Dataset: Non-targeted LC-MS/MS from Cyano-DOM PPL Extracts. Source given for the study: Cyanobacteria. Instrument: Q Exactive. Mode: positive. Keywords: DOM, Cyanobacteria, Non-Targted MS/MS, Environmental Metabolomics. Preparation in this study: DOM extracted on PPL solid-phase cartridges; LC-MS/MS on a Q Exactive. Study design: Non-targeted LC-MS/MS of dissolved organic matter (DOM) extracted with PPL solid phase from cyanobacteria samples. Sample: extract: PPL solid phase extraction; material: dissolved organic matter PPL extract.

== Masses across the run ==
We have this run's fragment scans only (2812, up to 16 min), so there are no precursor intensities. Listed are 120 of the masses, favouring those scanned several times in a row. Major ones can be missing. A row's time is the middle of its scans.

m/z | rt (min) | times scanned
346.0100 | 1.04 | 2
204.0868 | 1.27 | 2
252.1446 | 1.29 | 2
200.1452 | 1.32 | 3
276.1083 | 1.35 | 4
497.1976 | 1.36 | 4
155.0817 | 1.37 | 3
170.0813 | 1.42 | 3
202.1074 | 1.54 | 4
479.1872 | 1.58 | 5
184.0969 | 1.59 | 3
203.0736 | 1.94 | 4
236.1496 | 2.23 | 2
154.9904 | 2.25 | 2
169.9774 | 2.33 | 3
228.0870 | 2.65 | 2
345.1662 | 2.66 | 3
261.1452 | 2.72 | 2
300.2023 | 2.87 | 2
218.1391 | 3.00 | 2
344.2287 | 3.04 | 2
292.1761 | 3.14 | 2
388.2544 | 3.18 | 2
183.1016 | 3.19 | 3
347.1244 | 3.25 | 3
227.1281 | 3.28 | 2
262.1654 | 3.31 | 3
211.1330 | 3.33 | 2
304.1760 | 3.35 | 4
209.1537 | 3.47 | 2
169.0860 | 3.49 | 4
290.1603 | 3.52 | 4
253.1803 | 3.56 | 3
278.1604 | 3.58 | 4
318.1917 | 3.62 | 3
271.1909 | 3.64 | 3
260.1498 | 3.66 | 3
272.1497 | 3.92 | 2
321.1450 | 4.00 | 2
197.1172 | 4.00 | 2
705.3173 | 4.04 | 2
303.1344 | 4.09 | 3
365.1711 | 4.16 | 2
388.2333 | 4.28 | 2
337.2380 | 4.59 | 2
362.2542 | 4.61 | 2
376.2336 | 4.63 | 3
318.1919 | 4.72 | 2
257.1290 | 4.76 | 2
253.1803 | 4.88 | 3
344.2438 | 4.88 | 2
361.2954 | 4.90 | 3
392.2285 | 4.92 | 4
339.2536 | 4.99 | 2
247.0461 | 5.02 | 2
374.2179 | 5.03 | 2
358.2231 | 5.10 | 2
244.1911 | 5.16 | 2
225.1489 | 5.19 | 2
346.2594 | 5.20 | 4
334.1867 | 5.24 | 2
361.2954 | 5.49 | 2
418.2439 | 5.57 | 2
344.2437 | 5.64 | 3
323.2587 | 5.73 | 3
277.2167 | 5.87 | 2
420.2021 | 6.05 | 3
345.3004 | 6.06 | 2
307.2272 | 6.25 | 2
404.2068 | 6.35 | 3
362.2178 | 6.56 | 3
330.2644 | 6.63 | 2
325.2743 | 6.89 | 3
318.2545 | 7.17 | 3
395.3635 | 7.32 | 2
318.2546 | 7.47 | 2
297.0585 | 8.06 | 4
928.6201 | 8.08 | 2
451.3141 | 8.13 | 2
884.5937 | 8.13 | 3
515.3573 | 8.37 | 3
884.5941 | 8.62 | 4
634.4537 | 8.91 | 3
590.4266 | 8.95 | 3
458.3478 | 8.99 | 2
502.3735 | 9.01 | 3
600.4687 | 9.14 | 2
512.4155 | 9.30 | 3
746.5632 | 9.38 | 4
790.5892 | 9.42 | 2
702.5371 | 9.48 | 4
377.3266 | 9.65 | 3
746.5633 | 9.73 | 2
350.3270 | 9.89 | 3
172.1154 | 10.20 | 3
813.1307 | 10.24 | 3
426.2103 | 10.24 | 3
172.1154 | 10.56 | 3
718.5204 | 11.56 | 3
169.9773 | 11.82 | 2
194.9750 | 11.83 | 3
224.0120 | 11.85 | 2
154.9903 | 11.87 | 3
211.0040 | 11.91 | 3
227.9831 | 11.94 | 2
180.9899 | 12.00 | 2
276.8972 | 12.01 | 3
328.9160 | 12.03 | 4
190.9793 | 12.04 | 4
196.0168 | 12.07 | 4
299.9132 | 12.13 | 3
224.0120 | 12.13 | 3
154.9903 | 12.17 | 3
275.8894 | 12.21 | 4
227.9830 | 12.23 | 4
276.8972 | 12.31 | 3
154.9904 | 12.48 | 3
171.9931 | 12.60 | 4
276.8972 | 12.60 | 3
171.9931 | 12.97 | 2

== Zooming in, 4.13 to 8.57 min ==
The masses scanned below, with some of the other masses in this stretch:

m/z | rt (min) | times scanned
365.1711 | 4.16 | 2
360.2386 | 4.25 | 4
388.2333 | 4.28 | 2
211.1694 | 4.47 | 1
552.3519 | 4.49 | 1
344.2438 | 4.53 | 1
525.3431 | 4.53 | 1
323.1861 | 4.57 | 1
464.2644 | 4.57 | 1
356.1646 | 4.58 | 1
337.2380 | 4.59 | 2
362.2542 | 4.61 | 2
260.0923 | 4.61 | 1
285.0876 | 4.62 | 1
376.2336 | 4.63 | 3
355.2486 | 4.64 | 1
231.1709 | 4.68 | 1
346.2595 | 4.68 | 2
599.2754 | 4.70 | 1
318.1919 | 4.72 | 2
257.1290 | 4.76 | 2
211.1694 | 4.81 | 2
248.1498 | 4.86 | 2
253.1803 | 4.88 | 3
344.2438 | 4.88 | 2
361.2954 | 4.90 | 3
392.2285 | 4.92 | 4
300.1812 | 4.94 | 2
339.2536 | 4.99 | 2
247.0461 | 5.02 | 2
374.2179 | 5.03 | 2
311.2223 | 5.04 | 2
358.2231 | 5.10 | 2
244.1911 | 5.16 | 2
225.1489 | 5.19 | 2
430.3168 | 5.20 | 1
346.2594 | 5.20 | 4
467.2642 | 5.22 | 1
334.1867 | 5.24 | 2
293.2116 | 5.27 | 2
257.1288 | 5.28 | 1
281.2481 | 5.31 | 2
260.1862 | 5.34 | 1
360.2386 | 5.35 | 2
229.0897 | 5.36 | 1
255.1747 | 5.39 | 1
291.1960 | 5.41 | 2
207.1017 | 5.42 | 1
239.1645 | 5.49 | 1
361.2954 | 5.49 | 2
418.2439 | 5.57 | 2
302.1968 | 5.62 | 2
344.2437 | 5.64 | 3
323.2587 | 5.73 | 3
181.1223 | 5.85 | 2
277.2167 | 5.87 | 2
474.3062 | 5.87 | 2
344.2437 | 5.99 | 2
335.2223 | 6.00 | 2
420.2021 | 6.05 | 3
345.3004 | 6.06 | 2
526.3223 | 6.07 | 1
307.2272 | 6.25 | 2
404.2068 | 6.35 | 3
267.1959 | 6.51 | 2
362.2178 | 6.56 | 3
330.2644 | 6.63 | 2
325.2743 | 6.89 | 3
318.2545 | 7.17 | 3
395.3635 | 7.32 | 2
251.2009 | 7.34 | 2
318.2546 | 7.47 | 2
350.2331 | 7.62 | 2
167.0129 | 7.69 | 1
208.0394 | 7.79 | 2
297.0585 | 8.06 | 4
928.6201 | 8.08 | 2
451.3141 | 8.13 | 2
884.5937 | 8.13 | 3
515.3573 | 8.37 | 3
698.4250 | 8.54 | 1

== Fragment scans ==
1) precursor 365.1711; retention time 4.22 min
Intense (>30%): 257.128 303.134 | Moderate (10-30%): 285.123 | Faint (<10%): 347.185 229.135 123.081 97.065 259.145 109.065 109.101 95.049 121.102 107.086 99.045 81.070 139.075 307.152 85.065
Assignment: Best ion formula, uncertain: C18H25N2O6+.
Peaks: 97.065 = C6H9O+; 109.065 = C7H9O+; 123.081 = C8H11O+; 229.135 = C14H17N2O+; 257.128 = C15H17N2O2+; 259.145 = C15H19N2O2+; 285.123 = C16H17N2O3+; 303.134 = C16H19N2O4+

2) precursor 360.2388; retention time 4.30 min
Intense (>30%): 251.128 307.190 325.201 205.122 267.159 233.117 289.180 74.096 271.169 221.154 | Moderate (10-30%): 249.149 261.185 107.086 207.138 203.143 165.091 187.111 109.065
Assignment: Ion formula C18H34NO6+; adduct and structure open.
Peaks: 107.086 = C8H11+; 109.065 = C7H9O+; 165.091 = C10H13O2+; 187.111 = C13H15O+; 249.149 = C15H21O3+; 261.185 = C17H25O2+; 267.159 = C15H23O4+; 271.169 = C18H23O2+; 289.180 = C18H25O3+; 307.190 = C18H27O4+; 325.201 = C18H29O5+

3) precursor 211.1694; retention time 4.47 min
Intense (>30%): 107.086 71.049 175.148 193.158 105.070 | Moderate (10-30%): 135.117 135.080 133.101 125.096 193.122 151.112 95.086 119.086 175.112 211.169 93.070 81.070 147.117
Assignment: Ion C13H23O2+, likely [M+H]+ of C13H22O2; structure open.
Peaks: 71.049 = C4H7O+; 81.070 = C6H9+; 93.070 = C7H9+; 95.086 = C7H11+; 105.070 = C8H9+; 107.086 = C8H11+; 125.096 = C8H13O+; 133.101 = C10H13+; 135.117 = C10H15+; 147.117 = C11H15+; 151.112 = C10H15O+; 175.148 = C13H19+; 193.158 = C13H21O+; 211.169 = precursor
Ranked candidates for C13H22O2 [M+H]+: CC(=O)CCC=C(C)CCC(=O)C(C)C (in silico): 0.09; C=C1CCC(O)C(C)(C)C1CCC(C)=O: 0.07; 4-(4-hydroxy-2,6,6-trimethylcyclohexen-1-yl)butan-2-one, CC(=O)CCC1=C(C)CC(O)CC1(C)C: 0.04; not listed: 0.80

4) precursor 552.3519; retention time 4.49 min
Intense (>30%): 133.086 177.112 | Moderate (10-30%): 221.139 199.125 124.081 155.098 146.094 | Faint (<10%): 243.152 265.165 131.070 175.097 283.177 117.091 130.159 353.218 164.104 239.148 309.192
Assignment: Low-mass fragments fit 131.070 C6H11O3+, 130.159 C8H20N+, 117.091 C6H13O2+.

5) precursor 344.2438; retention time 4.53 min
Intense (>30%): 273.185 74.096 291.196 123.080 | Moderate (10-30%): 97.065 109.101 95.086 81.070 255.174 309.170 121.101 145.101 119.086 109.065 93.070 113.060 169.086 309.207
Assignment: Ion formula C18H34NO5+; adduct and structure open.
Peaks: 81.070 = C6H9+; 93.070 = C7H9+; 95.086 = C7H11+; 97.065 = C6H9O+; 109.065 = C7H9O+; 109.101 = C8H13+; 113.060 = C6H9O2+; 119.086 = C9H11+; 121.101 = C9H13+; 123.080 = C8H11O+; 145.101 = C11H13+; 169.086 = C9H13O3+; 255.174 = C18H23O+; 273.185 = C18H25O2+; 291.196 = C18H27O3+; 309.207 = C18H29O4+

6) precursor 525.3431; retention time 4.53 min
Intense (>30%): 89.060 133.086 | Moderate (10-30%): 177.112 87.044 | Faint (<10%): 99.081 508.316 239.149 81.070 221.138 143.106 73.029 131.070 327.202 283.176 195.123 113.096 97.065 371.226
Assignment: Precursor ion composition C29H49O8+; no structure assigned.
Peaks: 73.029 = C3H5O2+; 81.070 = C6H9+; 87.044 = C4H7O2+; 99.081 = C6H11O+; 131.070 = C6H11O3+; 143.106 = C8H15O2+; 239.149 = C10H23O6+

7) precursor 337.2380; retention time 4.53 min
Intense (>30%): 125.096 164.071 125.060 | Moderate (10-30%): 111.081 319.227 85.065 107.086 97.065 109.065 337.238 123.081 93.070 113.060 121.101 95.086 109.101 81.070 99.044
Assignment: Ion formula C20H33O4+; adduct and structure open.
Peaks: 81.070 = C6H9+; 85.065 = C5H9O+; 93.070 = C7H9+; 95.086 = C7H11+; 97.065 = C6H9O+; 99.044 = C5H7O2+; 107.086 = C8H11+; 109.065 = C7H9O+; 109.101 = C8H13+; 111.081 = C7H11O+; 113.060 = C6H9O2+; 121.101 = C9H13+; 123.081 = C8H11O+; 125.060 = C7H9O2+; 125.096 = C8H13O+; 319.227 = C20H31O3+; 337.238 = precursor

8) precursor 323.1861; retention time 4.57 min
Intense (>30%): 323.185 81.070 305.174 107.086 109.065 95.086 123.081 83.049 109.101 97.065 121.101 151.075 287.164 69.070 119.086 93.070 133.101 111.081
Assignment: Ion formula C18H27O5+; adduct and structure open.
Peaks: 69.070 = C5H9+; 81.070 = C6H9+; 83.049 = C5H7O+; 93.070 = C7H9+; 95.086 = C7H11+; 97.065 = C6H9O+; 107.086 = C8H11+; 109.065 = C7H9O+; 109.101 = C8H13+; 111.081 = C7H11O+; 119.086 = C9H11+; 121.101 = C9H13+; 123.081 = C8H11O+; 133.101 = C10H13+; 151.075 = C9H11O2+; 287.164 = C18H23O3+; 305.174 = C18H25O4+; 323.185 = precursor

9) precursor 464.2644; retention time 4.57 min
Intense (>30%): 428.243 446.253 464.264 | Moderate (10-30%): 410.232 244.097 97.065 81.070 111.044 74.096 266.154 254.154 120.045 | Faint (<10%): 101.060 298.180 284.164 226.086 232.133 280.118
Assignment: Ion formula C25H38NO7+; adduct and structure open.
Peaks: 74.096 = C4H12N+; 81.070 = C6H9+; 97.065 = C6H9O+; 101.060 = C5H9O2+; 111.044 = C6H7O2+; 120.045 = C7H6NO+; 226.086 = C14H12NO2+; 232.133 = C14H18NO2+; 244.097 = C14H14NO3+; 254.154 = C17H20NO+; 280.118 = C14H18NO5+; 284.164 = C18H22NO2+; 298.180 = C19H24NO2+; 410.232 = C25H32NO4+; 428.243 = C25H34NO5+; 446.253 = C25H36NO6+; 464.264 = precursor

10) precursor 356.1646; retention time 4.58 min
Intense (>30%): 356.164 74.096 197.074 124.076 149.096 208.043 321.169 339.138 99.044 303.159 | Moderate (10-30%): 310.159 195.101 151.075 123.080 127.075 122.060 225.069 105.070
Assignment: Ranked ion formulas (unconfirmed): C16H26N3O4S+, score 0.87. The first would be C16H25N3O4S as [M+H]+. If C16H26N3O4S+: fragment formulas: 339.138 C16H23N2O4S+, 310.159 C15H24N3O2S+, 225.069 C10H13N2O2S+, 208.043 C10H10NO2S+, 197.074 C9H13N2OS+, 195.101 C11H15O3+, 151.075 C9H11O2+, 149.096 C10H13O+, 127.075 C7H11O2+, 124.076 C7H10NO+, 123.080 C8H11O+, 122.060 C7H8NO+, 105.070 C8H9+, 99.044 C5H7O2+, 74.096 C4H12N+. Precursor loses NH3 to 339.138, CH2O2 to 310.159.

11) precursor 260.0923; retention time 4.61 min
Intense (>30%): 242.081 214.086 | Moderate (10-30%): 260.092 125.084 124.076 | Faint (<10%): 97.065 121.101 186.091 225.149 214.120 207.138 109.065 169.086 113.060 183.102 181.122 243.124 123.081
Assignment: Ion C14H14NO4+, likely [M+H]+ of C14H13NO4; structure open.
Peaks: 97.065 = C6H9O+; 109.065 = C7H9O+; 113.060 = C6H9O2+; 124.076 = C7H10NO+; 186.091 = C12H12NO+; 214.086 = C13H12NO2+; 242.081 = C14H12NO3+; 260.092 = precursor

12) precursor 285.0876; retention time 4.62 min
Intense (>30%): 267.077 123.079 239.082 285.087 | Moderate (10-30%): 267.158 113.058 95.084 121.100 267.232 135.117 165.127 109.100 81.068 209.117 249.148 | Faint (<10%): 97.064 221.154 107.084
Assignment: Precursor loses H2O to 267.077, CH2O2 to 239.082. Low-mass fragments fit 135.117 C10H15+.

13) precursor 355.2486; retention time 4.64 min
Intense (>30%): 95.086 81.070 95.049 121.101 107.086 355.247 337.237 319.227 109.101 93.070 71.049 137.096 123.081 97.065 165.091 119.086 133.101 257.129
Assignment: Ion formula C20H35O5+; adduct and structure open.
Peaks: 71.049 = C4H7O+; 81.070 = C6H9+; 93.070 = C7H9+; 95.049 = C6H7O+; 95.086 = C7H11+; 97.065 = C6H9O+; 107.086 = C8H11+; 109.101 = C8H13+; 119.086 = C9H11+; 121.101 = C9H13+; 123.081 = C8H11O+; 133.101 = C10H13+; 137.096 = C9H13O+; 165.091 = C10H13O2+; 319.227 = C20H31O3+; 337.237 = C20H33O4+; 355.247 = precursor

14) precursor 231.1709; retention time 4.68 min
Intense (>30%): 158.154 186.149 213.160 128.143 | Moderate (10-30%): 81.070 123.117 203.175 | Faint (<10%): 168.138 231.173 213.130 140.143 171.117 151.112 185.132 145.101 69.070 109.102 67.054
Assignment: Ion C11H23N2O3+, likely [M+H]+ of C11H22N2O3; structure open. Class: Carboxylic acids and derivatives.
Peaks: 67.054 = C5H7+; 69.070 = C5H9+; 81.070 = C6H9+; 109.102 = C8H13+; 123.117 = C9H15+; 128.143 = C8H18N+; 140.143 = C9H18N+; 151.112 = C10H15O+; 158.154 = C9H20NO+; 168.138 = C10H18NO+; 186.149 = C10H20NO2+; 203.175 = C10H23N2O2+; 213.160 = C11H21N2O2+

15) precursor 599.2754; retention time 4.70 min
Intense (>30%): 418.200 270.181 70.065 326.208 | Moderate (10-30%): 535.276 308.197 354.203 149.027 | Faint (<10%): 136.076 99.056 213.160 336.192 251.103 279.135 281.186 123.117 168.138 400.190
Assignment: Ion C27H43N4O9S+, likely [M+H]+ of C27H42N4O9S; structure open. Class: Carboxylic acids and derivatives.
Peaks: 70.065 = C4H8N+; 99.056 = C4H7N2O+; 123.117 = C9H15+; 136.076 = C8H10NO+; 149.027 = C5H9O3S+; 168.138 = C10H18NO+; 213.160 = C11H21N2O2+; 251.103 = C12H15N2O4+; 270.181 = C13H24N3O3+; 279.135 = C14H19N2O4+; 281.186 = C15H25N2O3+; 308.197 = C16H26N3O3+; 326.208 = C16H28N3O4+; 336.192 = C17H26N3O4+; 354.203 = C17H28N3O5+; 535.276 = C26H39N4O8+

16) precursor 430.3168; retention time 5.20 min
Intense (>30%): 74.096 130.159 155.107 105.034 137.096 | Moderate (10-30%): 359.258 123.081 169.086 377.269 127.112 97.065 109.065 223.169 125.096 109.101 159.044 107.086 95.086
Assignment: Best ion formula, uncertain: C23H44NO6+.
Peaks: 95.086 = C7H11+; 97.065 = C6H9O+; 105.034 = C7H5O+; 107.086 = C8H11+; 109.065 = C7H9O+; 109.101 = C8H13+; 123.081 = C8H11O+; 125.096 = C8H13O+; 127.112 = C8H15O+; 137.096 = C9H13O+; 155.107 = C9H15O2+; 159.044 = C10H7O2+; 169.086 = C9H13O3+; 223.169 = C14H23O2+; 359.258 = C23H35O3+; 377.269 = C23H37O4+

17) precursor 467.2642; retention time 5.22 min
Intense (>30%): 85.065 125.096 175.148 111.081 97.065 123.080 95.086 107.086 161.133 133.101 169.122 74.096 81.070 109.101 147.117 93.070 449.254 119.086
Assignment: Tentatively Androsterone glucuronide, CC12CCC3C(CCC4CC(OC5OC(C(=O)O)C(O)C(O)C5O)CCC43C)C1CCC2=O or a related isomer (C25H38O8, [M+H]+).
Peaks: 81.070 = C6H9+; 85.065 = C5H9O+; 93.070 = C7H9+; 95.086 = C7H11+; 97.065 = C6H9O+; 107.086 = C8H11+; 109.101 = C8H13+; 111.081 = C7H11O+; 119.086 = C9H11+; 123.080 = C8H11O+; 125.096 = C8H13O+; 133.101 = C10H13+; 147.117 = C11H15+; 161.133 = C12H17+; 169.122 = C10H17O2+; 175.148 = C13H19+; 449.254 = C25H37O7+

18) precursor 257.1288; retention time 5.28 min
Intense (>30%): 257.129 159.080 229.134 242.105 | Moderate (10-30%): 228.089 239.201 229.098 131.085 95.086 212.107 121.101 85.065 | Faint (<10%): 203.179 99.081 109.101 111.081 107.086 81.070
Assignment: Ion formula C15H17N2O2+; adduct and structure open.
Peaks: 81.070 = C6H9+; 85.065 = C5H9O+; 95.086 = C7H11+; 99.081 = C6H11O+; 107.086 = C8H11+; 109.101 = C8H13+; 111.081 = C7H11O+; 121.101 = C9H13+; 131.085 = C10H11+; 159.080 = C11H11O+; 212.107 = C14H14NO+; 228.089 = C13H12N2O2+•; 229.098 = C13H13N2O2+; 229.134 = C14H17N2O+; 242.105 = C14H14N2O2+•; 257.129 = precursor

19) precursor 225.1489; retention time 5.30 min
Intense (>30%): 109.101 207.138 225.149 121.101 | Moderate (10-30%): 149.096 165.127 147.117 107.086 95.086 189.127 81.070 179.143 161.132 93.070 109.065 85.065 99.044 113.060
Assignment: Ion C13H21O3+, likely [M+H]+ of C13H20O3; structure open.
Peaks: 81.070 = C6H9+; 85.065 = C5H9O+; 93.070 = C7H9+; 95.086 = C7H11+; 99.044 = C5H7O2+; 107.086 = C8H11+; 109.065 = C7H9O+; 109.101 = C8H13+; 113.060 = C6H9O2+; 121.101 = C9H13+; 147.117 = C11H15+; 149.096 = C10H13O+; 161.132 = C12H17+; 165.127 = C11H17O+; 179.143 = C12H19O+; 189.127 = C13H17O+; 207.138 = C13H19O2+; 225.149 = precursor

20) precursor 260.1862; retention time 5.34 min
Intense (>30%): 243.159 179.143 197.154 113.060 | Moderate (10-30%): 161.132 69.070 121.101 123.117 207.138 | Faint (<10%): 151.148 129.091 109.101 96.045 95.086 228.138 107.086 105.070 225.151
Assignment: Ion formula C13H26NO4+; adduct and structure open.
Peaks: 69.070 = C5H9+; 95.086 = C7H11+; 105.070 = C8H9+; 107.086 = C8H11+; 109.101 = C8H13+; 113.060 = C6H9O2+; 121.101 = C9H13+; 123.117 = C9H15+; 129.091 = C7H13O2+; 151.148 = C11H19+; 161.132 = C12H17+; 179.143 = C12H19O+; 197.154 = C12H21O2+; 207.138 = C13H19O2+; 243.159 = C13H23O4+

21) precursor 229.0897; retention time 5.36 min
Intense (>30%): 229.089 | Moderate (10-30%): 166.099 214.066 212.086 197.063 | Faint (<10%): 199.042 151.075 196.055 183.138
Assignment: Ion C11H17O3S+, likely [M+H]+ of C11H16O3S; structure open. Class: Benzene and substituted derivatives.
Peaks: 151.075 = C9H11O2+; 166.099 = C10H14O2+•; 197.063 = C10H13O2S+; 199.042 = C9H11O3S+; 212.086 = C11H16O2S+•; 214.066 = C10H14O3S+•; 229.089 = precursor

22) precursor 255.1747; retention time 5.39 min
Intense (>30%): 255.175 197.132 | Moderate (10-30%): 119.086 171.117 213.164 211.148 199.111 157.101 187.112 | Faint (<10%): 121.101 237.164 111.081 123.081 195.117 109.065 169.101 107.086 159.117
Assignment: Ion formula C18H23O+; adduct and structure open.
Peaks: 107.086 = C8H11+; 109.065 = C7H9O+; 111.081 = C7H11O+; 119.086 = C9H11+; 121.101 = C9H13+; 123.081 = C8H11O+; 157.101 = C12H13+; 159.117 = C12H15+; 169.101 = C13H13+; 171.117 = C13H15+; 187.112 = C13H15O+; 195.117 = C15H15+; 197.132 = C15H17+; 199.111 = C14H15O+; 211.148 = C16H19+; 213.164 = C16H21+; 237.164 = C18H21+; 255.175 = precursor

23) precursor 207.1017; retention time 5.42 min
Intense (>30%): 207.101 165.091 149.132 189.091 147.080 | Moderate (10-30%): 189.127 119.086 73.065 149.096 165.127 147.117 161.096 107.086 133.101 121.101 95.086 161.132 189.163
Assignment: Ion formula C12H15O3+; adduct and structure open.
Peaks: 73.065 = C4H9O+; 95.086 = C7H11+; 107.086 = C8H11+; 119.086 = C9H11+; 121.101 = C9H13+; 133.101 = C10H13+; 147.080 = C10H11O+; 149.096 = C10H13O+; 161.096 = C11H13O+; 165.091 = C10H13O2+; 189.091 = C12H13O2+; 207.101 = precursor

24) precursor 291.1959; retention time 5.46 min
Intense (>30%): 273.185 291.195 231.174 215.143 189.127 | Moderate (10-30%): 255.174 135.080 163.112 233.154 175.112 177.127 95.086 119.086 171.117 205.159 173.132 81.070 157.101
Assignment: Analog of Medrysone (CC(=O)C1CCC2C3CC(C)C4=CC(=O)CCC4(C)C3C(O)CC12C); mass difference -54.0470, -C4H6. 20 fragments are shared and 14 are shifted. Formula C18H26O3, [M+H]+. The link is tentative.
Peaks: 81.070 = C6H9+; 95.086 = C7H11+; 119.086 = C9H11+; 135.080 = C9H11O+; 157.101 = C12H13+; 163.112 = C11H15O+; 171.117 = C13H15+; 173.132 = C13H17+; 175.112 = C12H15O+; 177.127 = C12H17O+; 189.127 = C13H17O+; 215.143 = C15H19O+; 231.174 = C16H23O+; 255.174 = C18H23O+; 273.185 = C18H25O2+; 291.195 = precursor

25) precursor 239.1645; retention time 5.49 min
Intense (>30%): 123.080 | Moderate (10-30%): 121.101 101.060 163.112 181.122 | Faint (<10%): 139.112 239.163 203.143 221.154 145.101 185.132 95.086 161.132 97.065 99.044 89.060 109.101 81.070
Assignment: Ion formula C14H23O3+; adduct and structure open.
Peaks: 101.060 = C5H9O2+; 121.101 = C9H13+; 123.080 = C8H11O+; 139.112 = C9H15O+; 163.112 = C11H15O+; 181.122 = C11H17O2+; 203.143 = C14H19O+; 221.154 = C14H21O2+; 239.163 = precursor

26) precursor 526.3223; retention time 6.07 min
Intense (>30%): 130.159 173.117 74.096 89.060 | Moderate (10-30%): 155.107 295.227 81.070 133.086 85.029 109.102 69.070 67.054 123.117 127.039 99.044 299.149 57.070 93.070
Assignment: Ranked ion formulas (unconfirmed): C24H48NO11+, score 0.73; C28H48NO6S+, score 0.14. If C24H48NO11+: fragments: 173.117 C9H17O3+, 155.107 C9H15O2+, 133.086 C6H13O3+, 127.039 C6H7O3+, 123.117 C9H15+, 109.102 C8H13+, 99.044 C5H7O2+, 93.070 C7H9+, 89.060 C4H9O2+, 85.029 C4H5O2+, 81.070 C6H9+, 69.070 C5H9+, 67.054 C5H7+, 57.070 C4H9+.

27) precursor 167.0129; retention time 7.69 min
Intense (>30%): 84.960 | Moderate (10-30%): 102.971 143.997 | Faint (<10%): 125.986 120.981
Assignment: Probably not a sample metabolite as such: calcium adduct ion, CaC5H7N2O2+.

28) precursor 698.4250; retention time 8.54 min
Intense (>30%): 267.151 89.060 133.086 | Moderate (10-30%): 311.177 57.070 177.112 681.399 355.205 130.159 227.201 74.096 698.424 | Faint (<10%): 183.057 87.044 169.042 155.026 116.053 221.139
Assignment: Ranked ion formulas (unconfirmed): C33H65NO12P+, score 0.78. If C33H65NO12P+: fragments: 681.399 C33H62O12P+, 311.177 C17H28O3P+, 227.201 C14H27O2+, 177.112 C8H17O4+, 133.086 C6H13O3+, 130.159 C8H20N+, 89.060 C4H9O2+, 87.044 C4H7O2+, 74.096 C4H12N+, 57.070 C4H9+. Precursor loses NH3 to 681.399.

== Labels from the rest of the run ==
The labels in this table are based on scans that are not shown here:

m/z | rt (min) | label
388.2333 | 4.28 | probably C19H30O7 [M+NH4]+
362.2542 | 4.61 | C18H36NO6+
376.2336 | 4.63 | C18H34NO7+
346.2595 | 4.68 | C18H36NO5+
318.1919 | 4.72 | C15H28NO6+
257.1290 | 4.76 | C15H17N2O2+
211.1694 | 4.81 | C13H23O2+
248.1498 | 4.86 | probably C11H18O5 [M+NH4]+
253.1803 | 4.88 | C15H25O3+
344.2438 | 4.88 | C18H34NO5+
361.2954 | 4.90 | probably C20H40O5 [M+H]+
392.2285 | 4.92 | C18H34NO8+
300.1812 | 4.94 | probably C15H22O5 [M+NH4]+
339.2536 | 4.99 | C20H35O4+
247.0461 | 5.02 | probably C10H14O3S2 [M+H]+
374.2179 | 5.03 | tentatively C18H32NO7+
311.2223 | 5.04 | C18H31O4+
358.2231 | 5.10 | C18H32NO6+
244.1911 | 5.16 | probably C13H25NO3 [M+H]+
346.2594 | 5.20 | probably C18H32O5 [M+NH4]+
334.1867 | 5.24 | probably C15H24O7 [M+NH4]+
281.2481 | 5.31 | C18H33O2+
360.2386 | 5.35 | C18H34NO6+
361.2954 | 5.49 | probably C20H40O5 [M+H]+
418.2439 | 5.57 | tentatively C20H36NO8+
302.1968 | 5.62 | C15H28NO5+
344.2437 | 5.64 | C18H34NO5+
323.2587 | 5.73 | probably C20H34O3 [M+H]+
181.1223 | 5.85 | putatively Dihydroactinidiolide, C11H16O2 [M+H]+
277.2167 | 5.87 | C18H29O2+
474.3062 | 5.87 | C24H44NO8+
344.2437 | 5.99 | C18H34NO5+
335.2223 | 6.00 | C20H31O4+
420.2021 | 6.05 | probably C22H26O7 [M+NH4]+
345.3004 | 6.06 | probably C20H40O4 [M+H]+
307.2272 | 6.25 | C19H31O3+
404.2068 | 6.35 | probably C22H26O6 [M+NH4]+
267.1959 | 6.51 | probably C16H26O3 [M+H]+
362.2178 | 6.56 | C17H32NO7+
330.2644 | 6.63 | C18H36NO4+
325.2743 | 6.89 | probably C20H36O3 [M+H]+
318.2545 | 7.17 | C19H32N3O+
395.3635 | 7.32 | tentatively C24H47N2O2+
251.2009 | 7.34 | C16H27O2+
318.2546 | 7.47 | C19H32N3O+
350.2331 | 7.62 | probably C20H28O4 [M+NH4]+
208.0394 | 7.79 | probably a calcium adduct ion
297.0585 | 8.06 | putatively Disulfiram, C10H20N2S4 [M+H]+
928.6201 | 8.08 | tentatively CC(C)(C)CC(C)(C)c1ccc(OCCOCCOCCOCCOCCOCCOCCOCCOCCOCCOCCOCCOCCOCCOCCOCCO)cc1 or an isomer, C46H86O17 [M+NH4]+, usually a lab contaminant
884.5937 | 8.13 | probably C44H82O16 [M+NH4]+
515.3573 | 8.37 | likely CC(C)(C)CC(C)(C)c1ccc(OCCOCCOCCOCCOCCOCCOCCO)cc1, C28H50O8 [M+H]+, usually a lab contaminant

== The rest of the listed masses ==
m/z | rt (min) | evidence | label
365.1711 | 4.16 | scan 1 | tentatively C18H25N2O6+
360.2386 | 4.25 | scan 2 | C18H34NO6+
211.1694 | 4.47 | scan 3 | probably C13H22O2 [M+H]+
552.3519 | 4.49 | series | likely a PEG-type polymer or detergent, one of a series with steps of C2H4O
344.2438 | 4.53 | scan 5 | C18H34NO5+
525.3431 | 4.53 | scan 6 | C29H49O8+, in a PEG-type series, so probably a contaminant
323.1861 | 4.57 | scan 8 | C18H27O5+
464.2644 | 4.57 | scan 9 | C25H38NO7+
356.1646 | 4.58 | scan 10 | unassigned
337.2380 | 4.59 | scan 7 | C20H33O4+
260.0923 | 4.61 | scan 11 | probably C14H13NO4 [M+H]+
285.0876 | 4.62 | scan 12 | unassigned
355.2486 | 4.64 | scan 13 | C20H35O5+
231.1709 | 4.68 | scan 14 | probably C11H22N2O3 [M+H]+
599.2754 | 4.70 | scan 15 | probably C27H42N4O9S [M+H]+
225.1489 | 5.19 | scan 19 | probably C13H20O3 [M+H]+
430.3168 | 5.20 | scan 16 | tentatively C23H44NO6+
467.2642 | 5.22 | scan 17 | tentatively Androsterone glucuronide or an isomer, C25H38O8 [M+H]+
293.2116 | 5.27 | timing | probably [M+H-2H2O]+ of the molecule that gives 346.2594 (C18H32O5)
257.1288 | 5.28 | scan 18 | C15H17N2O2+
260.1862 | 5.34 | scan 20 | C13H26NO4+
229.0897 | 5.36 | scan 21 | probably C11H16O3S [M+H]+
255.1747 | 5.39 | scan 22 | C18H23O+
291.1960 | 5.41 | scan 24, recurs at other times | probably C18H26O3 [M+H]+ (perhaps background, or a peak's tail)
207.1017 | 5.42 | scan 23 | C12H15O3+
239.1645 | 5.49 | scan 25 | C14H23O3+
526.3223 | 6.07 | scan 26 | unassigned
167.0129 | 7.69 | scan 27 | probably a calcium adduct ion
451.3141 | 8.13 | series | likely a PEG-type polymer or detergent, one of a series with steps of C2H4O
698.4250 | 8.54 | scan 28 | unassigned

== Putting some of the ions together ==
- At 5.20 min, 2 masses probably come from one molecule, C18H32O5: 346.2594 [M+NH4]+ and 293.2116 [M+H-2H2O]+.